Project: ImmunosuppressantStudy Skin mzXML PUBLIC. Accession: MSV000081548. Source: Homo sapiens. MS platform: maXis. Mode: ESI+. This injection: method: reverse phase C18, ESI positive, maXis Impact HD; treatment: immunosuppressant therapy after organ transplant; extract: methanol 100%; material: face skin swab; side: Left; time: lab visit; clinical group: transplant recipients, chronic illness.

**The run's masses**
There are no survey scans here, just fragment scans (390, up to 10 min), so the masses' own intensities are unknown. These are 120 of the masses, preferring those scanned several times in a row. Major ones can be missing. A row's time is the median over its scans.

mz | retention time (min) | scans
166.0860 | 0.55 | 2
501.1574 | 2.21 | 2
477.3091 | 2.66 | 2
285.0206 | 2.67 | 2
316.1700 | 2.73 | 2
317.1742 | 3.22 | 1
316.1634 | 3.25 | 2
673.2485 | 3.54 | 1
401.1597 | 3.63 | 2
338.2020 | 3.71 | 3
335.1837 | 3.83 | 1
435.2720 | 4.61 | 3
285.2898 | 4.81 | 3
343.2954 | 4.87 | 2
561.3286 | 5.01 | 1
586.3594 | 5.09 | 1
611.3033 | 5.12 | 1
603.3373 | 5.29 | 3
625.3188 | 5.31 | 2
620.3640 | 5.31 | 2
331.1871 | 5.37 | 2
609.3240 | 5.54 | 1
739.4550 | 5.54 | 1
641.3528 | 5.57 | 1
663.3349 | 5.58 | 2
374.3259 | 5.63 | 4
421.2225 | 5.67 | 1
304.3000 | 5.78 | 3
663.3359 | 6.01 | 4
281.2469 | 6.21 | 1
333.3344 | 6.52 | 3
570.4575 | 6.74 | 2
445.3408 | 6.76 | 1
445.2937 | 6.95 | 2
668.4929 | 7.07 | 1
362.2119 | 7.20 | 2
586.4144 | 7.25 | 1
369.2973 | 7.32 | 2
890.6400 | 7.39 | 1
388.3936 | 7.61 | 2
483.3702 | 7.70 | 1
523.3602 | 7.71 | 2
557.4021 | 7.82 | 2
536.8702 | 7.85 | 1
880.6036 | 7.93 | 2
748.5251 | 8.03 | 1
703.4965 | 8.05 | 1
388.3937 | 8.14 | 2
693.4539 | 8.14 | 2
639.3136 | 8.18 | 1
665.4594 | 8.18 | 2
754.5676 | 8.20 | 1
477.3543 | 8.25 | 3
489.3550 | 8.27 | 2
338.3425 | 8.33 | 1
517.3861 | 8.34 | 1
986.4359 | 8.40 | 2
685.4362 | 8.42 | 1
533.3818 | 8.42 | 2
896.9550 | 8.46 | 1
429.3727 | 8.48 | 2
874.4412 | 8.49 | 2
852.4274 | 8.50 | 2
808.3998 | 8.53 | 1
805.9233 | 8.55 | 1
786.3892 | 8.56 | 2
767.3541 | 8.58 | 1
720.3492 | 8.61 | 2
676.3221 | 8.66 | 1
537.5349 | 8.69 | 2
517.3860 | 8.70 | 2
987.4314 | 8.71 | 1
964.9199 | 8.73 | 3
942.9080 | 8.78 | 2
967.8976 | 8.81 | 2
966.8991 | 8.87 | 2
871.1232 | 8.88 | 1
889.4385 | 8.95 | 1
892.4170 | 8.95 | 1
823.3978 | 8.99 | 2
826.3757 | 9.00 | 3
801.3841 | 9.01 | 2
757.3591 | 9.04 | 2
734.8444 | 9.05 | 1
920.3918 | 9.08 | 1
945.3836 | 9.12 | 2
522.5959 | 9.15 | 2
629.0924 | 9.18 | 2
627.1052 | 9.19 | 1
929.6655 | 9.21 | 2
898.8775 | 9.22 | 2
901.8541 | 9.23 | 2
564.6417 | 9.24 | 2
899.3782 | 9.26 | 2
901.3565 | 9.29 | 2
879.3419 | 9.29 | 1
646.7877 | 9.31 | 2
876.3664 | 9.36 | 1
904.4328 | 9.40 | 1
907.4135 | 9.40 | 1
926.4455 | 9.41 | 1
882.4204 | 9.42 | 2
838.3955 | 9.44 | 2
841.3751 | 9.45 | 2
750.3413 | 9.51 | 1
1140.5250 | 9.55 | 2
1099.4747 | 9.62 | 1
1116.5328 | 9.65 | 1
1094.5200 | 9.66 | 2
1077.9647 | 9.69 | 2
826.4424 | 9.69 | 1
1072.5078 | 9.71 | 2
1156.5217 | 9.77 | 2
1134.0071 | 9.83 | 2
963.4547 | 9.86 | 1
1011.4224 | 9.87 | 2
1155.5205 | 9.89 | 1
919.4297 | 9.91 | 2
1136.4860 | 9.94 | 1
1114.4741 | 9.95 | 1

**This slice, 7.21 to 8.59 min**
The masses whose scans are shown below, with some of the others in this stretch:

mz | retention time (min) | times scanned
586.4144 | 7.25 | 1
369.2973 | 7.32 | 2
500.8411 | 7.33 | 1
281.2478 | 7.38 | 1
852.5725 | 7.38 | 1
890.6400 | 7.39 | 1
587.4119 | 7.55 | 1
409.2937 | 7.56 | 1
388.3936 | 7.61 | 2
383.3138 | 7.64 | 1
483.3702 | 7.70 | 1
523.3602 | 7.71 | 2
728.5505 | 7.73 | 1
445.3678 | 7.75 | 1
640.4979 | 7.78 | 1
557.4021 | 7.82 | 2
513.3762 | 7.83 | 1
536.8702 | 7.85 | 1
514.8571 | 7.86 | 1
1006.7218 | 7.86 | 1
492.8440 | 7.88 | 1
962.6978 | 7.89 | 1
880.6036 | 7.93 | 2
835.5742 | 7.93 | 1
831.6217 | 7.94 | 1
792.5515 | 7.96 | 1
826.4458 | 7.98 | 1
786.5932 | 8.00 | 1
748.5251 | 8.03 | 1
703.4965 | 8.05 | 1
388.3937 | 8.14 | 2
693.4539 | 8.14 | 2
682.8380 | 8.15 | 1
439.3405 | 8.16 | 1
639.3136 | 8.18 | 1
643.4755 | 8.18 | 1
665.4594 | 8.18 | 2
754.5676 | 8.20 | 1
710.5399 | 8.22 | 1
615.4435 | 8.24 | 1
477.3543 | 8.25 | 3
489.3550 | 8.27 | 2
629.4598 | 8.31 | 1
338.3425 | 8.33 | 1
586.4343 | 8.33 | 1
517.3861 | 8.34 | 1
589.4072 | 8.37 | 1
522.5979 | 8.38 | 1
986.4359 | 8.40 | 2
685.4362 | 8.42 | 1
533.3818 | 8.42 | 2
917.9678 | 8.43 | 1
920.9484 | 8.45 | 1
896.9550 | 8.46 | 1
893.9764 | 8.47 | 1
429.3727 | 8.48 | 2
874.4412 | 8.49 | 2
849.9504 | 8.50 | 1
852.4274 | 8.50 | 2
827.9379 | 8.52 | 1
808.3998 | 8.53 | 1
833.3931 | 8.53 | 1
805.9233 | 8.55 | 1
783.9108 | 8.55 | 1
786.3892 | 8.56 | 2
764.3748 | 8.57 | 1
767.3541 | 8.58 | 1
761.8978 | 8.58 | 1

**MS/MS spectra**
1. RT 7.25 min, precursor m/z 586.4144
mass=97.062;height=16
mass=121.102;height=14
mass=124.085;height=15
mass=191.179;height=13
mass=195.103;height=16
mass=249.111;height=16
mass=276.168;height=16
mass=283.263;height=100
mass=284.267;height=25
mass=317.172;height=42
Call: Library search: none. No confident formula. By mass alone: 121.102 C9H13+.

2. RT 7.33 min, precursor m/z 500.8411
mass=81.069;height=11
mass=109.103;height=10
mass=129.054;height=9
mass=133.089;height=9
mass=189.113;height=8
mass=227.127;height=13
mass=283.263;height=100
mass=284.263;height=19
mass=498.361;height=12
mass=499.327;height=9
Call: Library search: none. No confident formula.

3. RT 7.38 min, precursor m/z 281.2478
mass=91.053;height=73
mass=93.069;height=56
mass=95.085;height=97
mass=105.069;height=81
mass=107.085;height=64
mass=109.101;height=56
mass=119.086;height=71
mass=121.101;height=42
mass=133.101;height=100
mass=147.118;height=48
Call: A weak lead: FA 18:1;O, C18H34O3, [M+H-H2O]+.
Peak formulas, by exact mass:
- 93.069 C7H9+
- 95.085 C7H11+
- 105.069 C8H9+
- 109.101 C8H13+
- 119.086 C9H11+
- 121.101 C9H13+

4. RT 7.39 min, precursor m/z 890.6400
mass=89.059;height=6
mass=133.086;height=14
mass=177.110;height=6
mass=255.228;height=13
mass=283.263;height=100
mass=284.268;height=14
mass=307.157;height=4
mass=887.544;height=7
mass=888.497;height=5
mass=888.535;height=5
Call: [M+NH4]+ of C44H88O16; a weak lead is CCCCCCCCCCCCCCCC(=O)OCCOCCOCCOCCOCCOCCOCCOCCOCCOCCOCCOCCOCCOCCO or something close to it. This scan alone may not settle the call.
Peak formulas, by exact mass:
- 89.059 C4H9O2+
- 283.263 C18H35O2+

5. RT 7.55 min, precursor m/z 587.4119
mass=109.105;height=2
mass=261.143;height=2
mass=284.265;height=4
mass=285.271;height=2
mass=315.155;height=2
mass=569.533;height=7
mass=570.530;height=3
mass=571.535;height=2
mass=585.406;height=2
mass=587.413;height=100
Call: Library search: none. No confident formula.

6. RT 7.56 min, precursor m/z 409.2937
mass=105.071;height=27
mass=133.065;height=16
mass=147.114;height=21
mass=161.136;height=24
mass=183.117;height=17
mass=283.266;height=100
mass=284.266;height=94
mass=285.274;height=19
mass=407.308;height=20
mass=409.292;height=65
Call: Tentative composition C24H41O5+. Some main peaks are unassigned, so the spectrum may be mixed.

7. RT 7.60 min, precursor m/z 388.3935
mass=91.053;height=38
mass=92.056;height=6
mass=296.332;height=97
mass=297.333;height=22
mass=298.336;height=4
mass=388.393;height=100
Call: Tentative composition C27H50N+. Class: Benzene and substituted derivatives. This scan alone may not settle the call.
Peak formulas, by exact mass:
- 91.053 C7H7+
- 296.332 C20H42N+ (C7H8 lost)
- 388.393 C27H50N+ (precursor)

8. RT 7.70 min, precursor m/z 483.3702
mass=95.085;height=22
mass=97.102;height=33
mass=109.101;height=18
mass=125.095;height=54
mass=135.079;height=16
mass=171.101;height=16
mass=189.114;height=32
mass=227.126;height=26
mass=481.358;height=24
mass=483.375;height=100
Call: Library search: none. No confident formula. By mass alone: 109.101 C8H13+, 97.102 C7H13+, 95.085 C7H11+.

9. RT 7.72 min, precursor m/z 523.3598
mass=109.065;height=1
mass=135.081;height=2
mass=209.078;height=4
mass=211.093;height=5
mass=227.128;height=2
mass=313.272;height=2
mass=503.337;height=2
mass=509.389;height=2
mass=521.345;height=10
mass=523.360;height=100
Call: Ion formula C28H52NaO7+; adduct and structure open. This scan alone may not settle the call.

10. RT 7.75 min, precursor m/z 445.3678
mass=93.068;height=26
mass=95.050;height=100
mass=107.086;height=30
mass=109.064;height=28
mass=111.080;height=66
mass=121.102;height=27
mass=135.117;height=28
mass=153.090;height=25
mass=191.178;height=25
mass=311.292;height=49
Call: Tentative composition C29H49O3+.

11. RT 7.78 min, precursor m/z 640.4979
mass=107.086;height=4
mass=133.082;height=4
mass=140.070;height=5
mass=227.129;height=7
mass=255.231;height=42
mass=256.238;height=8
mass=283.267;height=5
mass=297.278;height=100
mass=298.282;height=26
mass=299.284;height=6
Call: Likely formula C33H66O10 ([M+NH4]+, ion C33H70NO10+). This scan alone may not settle the call.
Possible structures for C33H66O10 [M+NH4]+ (probability):
- 0.16 CCCCCCCCCCCCCCCCC(=O)OCCOCCOCCOCCOCCOCCOCCOCCO (in silico)
- 0.84 none of these
Peak formulas, by exact mass:
- 107.086 C8H11+
- 227.129 C12H19O4+
- 255.231 C16H31O2+
- 297.278 C19H37O2+

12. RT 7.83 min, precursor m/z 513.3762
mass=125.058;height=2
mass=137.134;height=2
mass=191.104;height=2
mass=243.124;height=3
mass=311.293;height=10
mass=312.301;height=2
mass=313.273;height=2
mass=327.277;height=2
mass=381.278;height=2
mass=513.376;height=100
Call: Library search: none. Ranked ion formulas (unconfirmed): C27H54NaO7+, score 0.09.

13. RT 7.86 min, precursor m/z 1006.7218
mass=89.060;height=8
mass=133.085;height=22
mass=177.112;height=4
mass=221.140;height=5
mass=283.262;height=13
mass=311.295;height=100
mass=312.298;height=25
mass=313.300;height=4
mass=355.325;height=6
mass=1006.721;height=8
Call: Likely formula C50H100O18 ([M+NH4]+, ion C50H104NO18+).
Possible structures for C50H100O18 [M+NH4]+ (probability):
- 0.21 CCCCCCCCCCCCCCCCCC(=O)OCCOCCOCCOCCOCCOCCOCCOCCOCCOCCOCCOCCOCCOCCOCCOCCO (in silico)
- 0.79 none of these
Peak formulas, by exact mass:
- 89.060 C4H9O2+
- 283.262 C18H35O2+
- 311.295 C20H39O2+
- 1006.721 C50H104NO18+ (precursor)

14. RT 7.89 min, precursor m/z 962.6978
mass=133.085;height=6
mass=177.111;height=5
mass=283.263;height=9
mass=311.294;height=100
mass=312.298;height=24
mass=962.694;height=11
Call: Likely formula C48H96O17 ([M+NH4]+, ion C48H100NO17+).
Possible structures for C48H96O17 [M+NH4]+ (probability):
- 0.16 CCCCCCCCCCCCCCCCCC(=O)OCCOCCOCCOCCOCCOCCOCCOCCOCCOCCOCCOCCOCCOCCOCCO (in silico)
- 0.84 none of these
Peak formulas, by exact mass:
- 283.263 C18H35O2+
- 311.294 C20H39O2+
- 962.694 C48H100NO17+ (precursor)

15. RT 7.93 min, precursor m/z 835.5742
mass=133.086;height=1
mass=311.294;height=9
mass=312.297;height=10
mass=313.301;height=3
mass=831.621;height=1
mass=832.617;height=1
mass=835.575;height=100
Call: Ion formula C42H84NaO14+; adduct and structure open. Another ion of the same compound would help confirm this.

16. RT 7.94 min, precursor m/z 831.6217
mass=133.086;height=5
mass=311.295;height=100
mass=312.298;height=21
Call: Likely formula C42H84O14 ([M+NH4]+, ion C42H88NO14+). What was isolated is the M+1 isotope of that ion.

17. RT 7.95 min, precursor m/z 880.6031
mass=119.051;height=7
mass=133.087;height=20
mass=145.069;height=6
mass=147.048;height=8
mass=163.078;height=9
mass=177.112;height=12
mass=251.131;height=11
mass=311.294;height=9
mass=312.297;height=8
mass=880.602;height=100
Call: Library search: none. No confident formula.

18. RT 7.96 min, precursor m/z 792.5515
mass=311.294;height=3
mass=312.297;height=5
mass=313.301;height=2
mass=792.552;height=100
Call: Tentative composition C45H79NO8P+. This scan alone may not settle the call.

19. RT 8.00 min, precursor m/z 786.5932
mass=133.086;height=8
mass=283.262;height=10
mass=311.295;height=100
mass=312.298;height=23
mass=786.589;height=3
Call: [M+NH4]+ of C40H80O13; a weak lead is CCCCCCCCCCCCCCCCCC(=O)OCCOCCOCCOCCOCCOCCOCCOCCOCCOCCOCCO or something close to it.
Peak formulas, by exact mass:
- 283.262 C18H35O2+
- 311.295 C20H39O2+
- 786.589 C40H84NO13+ (precursor)

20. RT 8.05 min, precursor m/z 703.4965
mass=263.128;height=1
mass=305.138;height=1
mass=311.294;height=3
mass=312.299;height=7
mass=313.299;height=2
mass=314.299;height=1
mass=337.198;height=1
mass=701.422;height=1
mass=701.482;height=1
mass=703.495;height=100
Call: Tentative composition C36H72NaO11+. This scan alone may not settle the call.

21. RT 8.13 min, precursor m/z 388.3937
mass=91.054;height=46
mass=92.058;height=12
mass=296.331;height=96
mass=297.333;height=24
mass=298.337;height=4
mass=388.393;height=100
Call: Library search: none. Ranked ion formulas (unconfirmed): C27H50N+, score 0.46. By mass alone: 91.054 C7H7+. Often a marker: 91.054 (benzyl or tropylium); isomers are possible.

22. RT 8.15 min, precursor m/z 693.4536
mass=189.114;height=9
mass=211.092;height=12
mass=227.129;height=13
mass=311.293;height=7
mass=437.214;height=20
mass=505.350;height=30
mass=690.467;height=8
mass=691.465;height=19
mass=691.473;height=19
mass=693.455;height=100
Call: Ion formula C37H66NaO10+; adduct and structure open. This scan alone may not settle the call.

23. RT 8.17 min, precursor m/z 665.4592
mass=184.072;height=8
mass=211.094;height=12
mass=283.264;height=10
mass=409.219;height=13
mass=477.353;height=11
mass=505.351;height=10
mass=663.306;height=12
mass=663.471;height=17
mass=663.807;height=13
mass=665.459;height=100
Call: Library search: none. No confident formula.

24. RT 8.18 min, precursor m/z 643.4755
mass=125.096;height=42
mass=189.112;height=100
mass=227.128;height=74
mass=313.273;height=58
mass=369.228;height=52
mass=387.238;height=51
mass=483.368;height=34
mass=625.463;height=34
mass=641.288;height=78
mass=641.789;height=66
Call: Tentative composition C36H67O9+.
Peak formulas, by exact mass:
- 125.096 C8H13O+
- 189.112 C9H17O4+
- 227.128 C12H19O4+
- 313.273 C19H37O3+
- 369.228 C20H33O6+
- 387.238 C20H35O7+
- 483.368 C28H51O6+

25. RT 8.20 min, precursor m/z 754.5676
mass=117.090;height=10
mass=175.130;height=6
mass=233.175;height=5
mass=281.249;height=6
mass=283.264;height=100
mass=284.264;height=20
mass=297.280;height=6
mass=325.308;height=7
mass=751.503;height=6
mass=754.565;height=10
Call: Tentative composition C39H80NO12+.
Peak formulas, by exact mass:
- 117.090 C6H13O2+
- 233.175 C12H25O4+
- 281.249 C18H33O2+
- 283.264 C18H35O2+
- 297.280 C19H37O2+
- 325.308 C21H41O2+
- 754.565 C39H80NO12+ (precursor)

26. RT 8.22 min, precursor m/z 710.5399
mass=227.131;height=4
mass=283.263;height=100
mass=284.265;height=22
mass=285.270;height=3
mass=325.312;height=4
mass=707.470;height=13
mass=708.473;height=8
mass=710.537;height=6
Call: Tentative composition C37H76NO11+.
Peak formulas, by exact mass:
- 283.263 C18H35O2+
- 325.312 C21H41O2+
- 710.537 C37H76NO11+ (precursor)

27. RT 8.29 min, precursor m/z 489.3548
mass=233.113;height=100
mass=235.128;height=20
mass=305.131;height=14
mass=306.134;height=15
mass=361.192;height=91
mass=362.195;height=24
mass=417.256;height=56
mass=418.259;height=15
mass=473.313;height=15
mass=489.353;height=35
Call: Tentative composition C28H50NaO5+. Some main peaks are unassigned, so the spectrum may be mixed.

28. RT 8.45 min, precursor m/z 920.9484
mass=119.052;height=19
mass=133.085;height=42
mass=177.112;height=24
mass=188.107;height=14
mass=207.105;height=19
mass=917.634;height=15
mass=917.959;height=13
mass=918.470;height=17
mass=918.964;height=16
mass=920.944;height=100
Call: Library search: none. No confident formula.

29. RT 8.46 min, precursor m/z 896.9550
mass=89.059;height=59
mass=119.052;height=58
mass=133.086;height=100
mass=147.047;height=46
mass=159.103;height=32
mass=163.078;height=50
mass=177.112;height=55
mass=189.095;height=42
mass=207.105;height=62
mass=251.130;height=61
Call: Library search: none. No confident formula. By mass alone: 89.059 C4H9O2+. Often a marker: 89.059 (polyethylene glycol unit); isomers are possible.

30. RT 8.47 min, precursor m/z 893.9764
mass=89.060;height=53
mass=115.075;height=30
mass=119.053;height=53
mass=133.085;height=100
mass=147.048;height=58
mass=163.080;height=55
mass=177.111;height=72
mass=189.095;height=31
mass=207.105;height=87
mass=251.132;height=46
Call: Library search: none. No confident formula. By mass alone: 89.060 C4H9O2+. Often a marker: 89.060 (polyethylene glycol unit); isomers are possible.

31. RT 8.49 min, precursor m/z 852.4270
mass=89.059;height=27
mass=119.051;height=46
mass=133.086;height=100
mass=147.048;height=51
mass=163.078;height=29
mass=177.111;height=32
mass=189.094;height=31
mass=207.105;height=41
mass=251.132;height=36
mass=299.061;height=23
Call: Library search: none. No confident formula. By mass alone: 89.059 C4H9O2+. Often a marker: 89.059 (polyethylene glycol unit); isomers are possible.

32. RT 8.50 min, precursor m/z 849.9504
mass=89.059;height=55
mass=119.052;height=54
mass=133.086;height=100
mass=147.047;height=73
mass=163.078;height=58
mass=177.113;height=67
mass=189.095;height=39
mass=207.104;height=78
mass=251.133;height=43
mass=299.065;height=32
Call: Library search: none. No confident formula. By mass alone: 89.059 C4H9O2+. Often a marker: 89.059 (polyethylene glycol unit); isomers are possible.

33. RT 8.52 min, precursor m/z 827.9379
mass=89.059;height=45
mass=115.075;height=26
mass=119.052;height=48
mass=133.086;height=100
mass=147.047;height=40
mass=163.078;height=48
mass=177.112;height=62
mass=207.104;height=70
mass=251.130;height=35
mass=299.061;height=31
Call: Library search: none. No confident formula. By mass alone: 89.059 C4H9O2+. Often a marker: 89.059 (polyethylene glycol unit); isomers are possible.

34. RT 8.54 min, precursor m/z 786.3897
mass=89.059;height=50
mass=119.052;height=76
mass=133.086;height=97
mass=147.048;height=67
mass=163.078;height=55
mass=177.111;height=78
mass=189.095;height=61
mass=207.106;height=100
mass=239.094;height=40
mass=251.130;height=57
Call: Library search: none. No confident formula. By mass alone: 89.059 C4H9O2+. Often a marker: 89.059 (polyethylene glycol unit); isomers are possible.

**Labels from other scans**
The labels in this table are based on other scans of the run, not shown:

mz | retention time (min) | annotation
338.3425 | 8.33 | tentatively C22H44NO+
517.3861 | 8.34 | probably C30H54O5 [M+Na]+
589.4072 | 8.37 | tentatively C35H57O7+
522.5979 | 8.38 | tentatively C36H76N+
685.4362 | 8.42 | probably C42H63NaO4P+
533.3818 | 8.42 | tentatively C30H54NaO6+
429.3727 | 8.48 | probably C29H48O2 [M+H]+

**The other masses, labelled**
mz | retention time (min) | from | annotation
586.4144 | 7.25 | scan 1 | not assigned
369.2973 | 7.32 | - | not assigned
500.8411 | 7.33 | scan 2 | not assigned
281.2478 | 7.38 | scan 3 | tentatively FA 18:1;O, C18H34O3 [M+H-H2O]+
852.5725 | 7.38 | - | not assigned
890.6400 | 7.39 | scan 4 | tentatively CCCCCCCCCCCCCCCC(=O)OCCOCCOCCOCCOCCOCCOCCOCCOCCOCCOCCOCCOCCOCCO or an isomer, C44H88O16 [M+NH4]+, usually a lab contaminant
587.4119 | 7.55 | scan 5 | not assigned
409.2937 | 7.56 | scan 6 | tentatively C24H41O5+ (the spectrum may be mixed)
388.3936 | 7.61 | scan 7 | tentatively C27H50N+
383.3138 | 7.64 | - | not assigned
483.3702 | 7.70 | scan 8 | not assigned
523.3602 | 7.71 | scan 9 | probably C28H52NaO7+
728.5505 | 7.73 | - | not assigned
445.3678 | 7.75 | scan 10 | tentatively C29H49O3+
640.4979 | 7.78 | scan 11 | probably C33H66O10 [M+NH4]+
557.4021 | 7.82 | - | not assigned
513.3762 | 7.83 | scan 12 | not assigned
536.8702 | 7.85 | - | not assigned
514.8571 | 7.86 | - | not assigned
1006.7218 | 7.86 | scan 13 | probably C50H100O18 [M+NH4]+
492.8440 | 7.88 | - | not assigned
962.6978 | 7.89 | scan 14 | probably C48H96O17 [M+NH4]+
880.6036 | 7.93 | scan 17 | not assigned
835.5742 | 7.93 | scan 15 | probably C42H84NaO14+
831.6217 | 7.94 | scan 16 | perhaps an isotope peak of C42H88NO14+
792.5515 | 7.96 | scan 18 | tentatively C45H79NO8P+
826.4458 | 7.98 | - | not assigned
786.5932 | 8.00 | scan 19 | tentatively CCCCCCCCCCCCCCCCCC(=O)OCCOCCOCCOCCOCCOCCOCCOCCOCCOCCOCCO or an isomer, C40H80O13 [M+NH4]+, usually a lab contaminant
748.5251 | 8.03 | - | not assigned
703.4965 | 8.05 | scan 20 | tentatively C36H72NaO11+
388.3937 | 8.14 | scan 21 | not assigned
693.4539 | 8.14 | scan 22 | probably C37H66NaO10+
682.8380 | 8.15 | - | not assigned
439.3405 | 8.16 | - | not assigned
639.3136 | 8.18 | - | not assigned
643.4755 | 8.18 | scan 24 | tentatively C36H67O9+
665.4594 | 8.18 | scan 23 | not assigned
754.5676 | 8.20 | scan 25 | tentatively C39H80NO12+
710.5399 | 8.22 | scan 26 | tentatively C37H76NO11+
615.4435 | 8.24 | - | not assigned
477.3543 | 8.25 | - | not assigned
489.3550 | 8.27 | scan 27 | tentatively C28H50NaO5+ (the spectrum may be mixed)
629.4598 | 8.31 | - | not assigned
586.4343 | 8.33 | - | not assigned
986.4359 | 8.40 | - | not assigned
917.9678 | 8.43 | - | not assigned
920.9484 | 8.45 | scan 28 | not assigned
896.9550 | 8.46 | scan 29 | not assigned
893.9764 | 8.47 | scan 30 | not assigned
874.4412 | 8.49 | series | probably an ethoxylated polymer, in a series 44.026 Da apart in neutral mass
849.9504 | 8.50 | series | probably an ethoxylated polymer, in a series 44.026 Da apart in neutral mass
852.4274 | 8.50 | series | probably an ethoxylated polymer, in a series 44.026 Da apart in neutral mass
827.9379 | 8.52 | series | probably an ethoxylated polymer, in a series 44.026 Da apart in neutral mass
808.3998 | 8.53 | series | probably an ethoxylated polymer, in a series 44.026 Da apart in neutral mass
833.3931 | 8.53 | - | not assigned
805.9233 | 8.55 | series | probably an ethoxylated polymer, in a series 44.026 Da apart in neutral mass
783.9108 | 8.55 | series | probably an ethoxylated polymer, in a series 44.026 Da apart in neutral mass
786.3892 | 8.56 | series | probably an ethoxylated polymer, in a series 44.026 Da apart in neutral mass
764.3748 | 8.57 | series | probably an ethoxylated polymer, in a series 44.026 Da apart in neutral mass
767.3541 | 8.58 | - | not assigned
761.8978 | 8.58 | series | probably an ethoxylated polymer, in a series 44.026 Da apart in neutral mass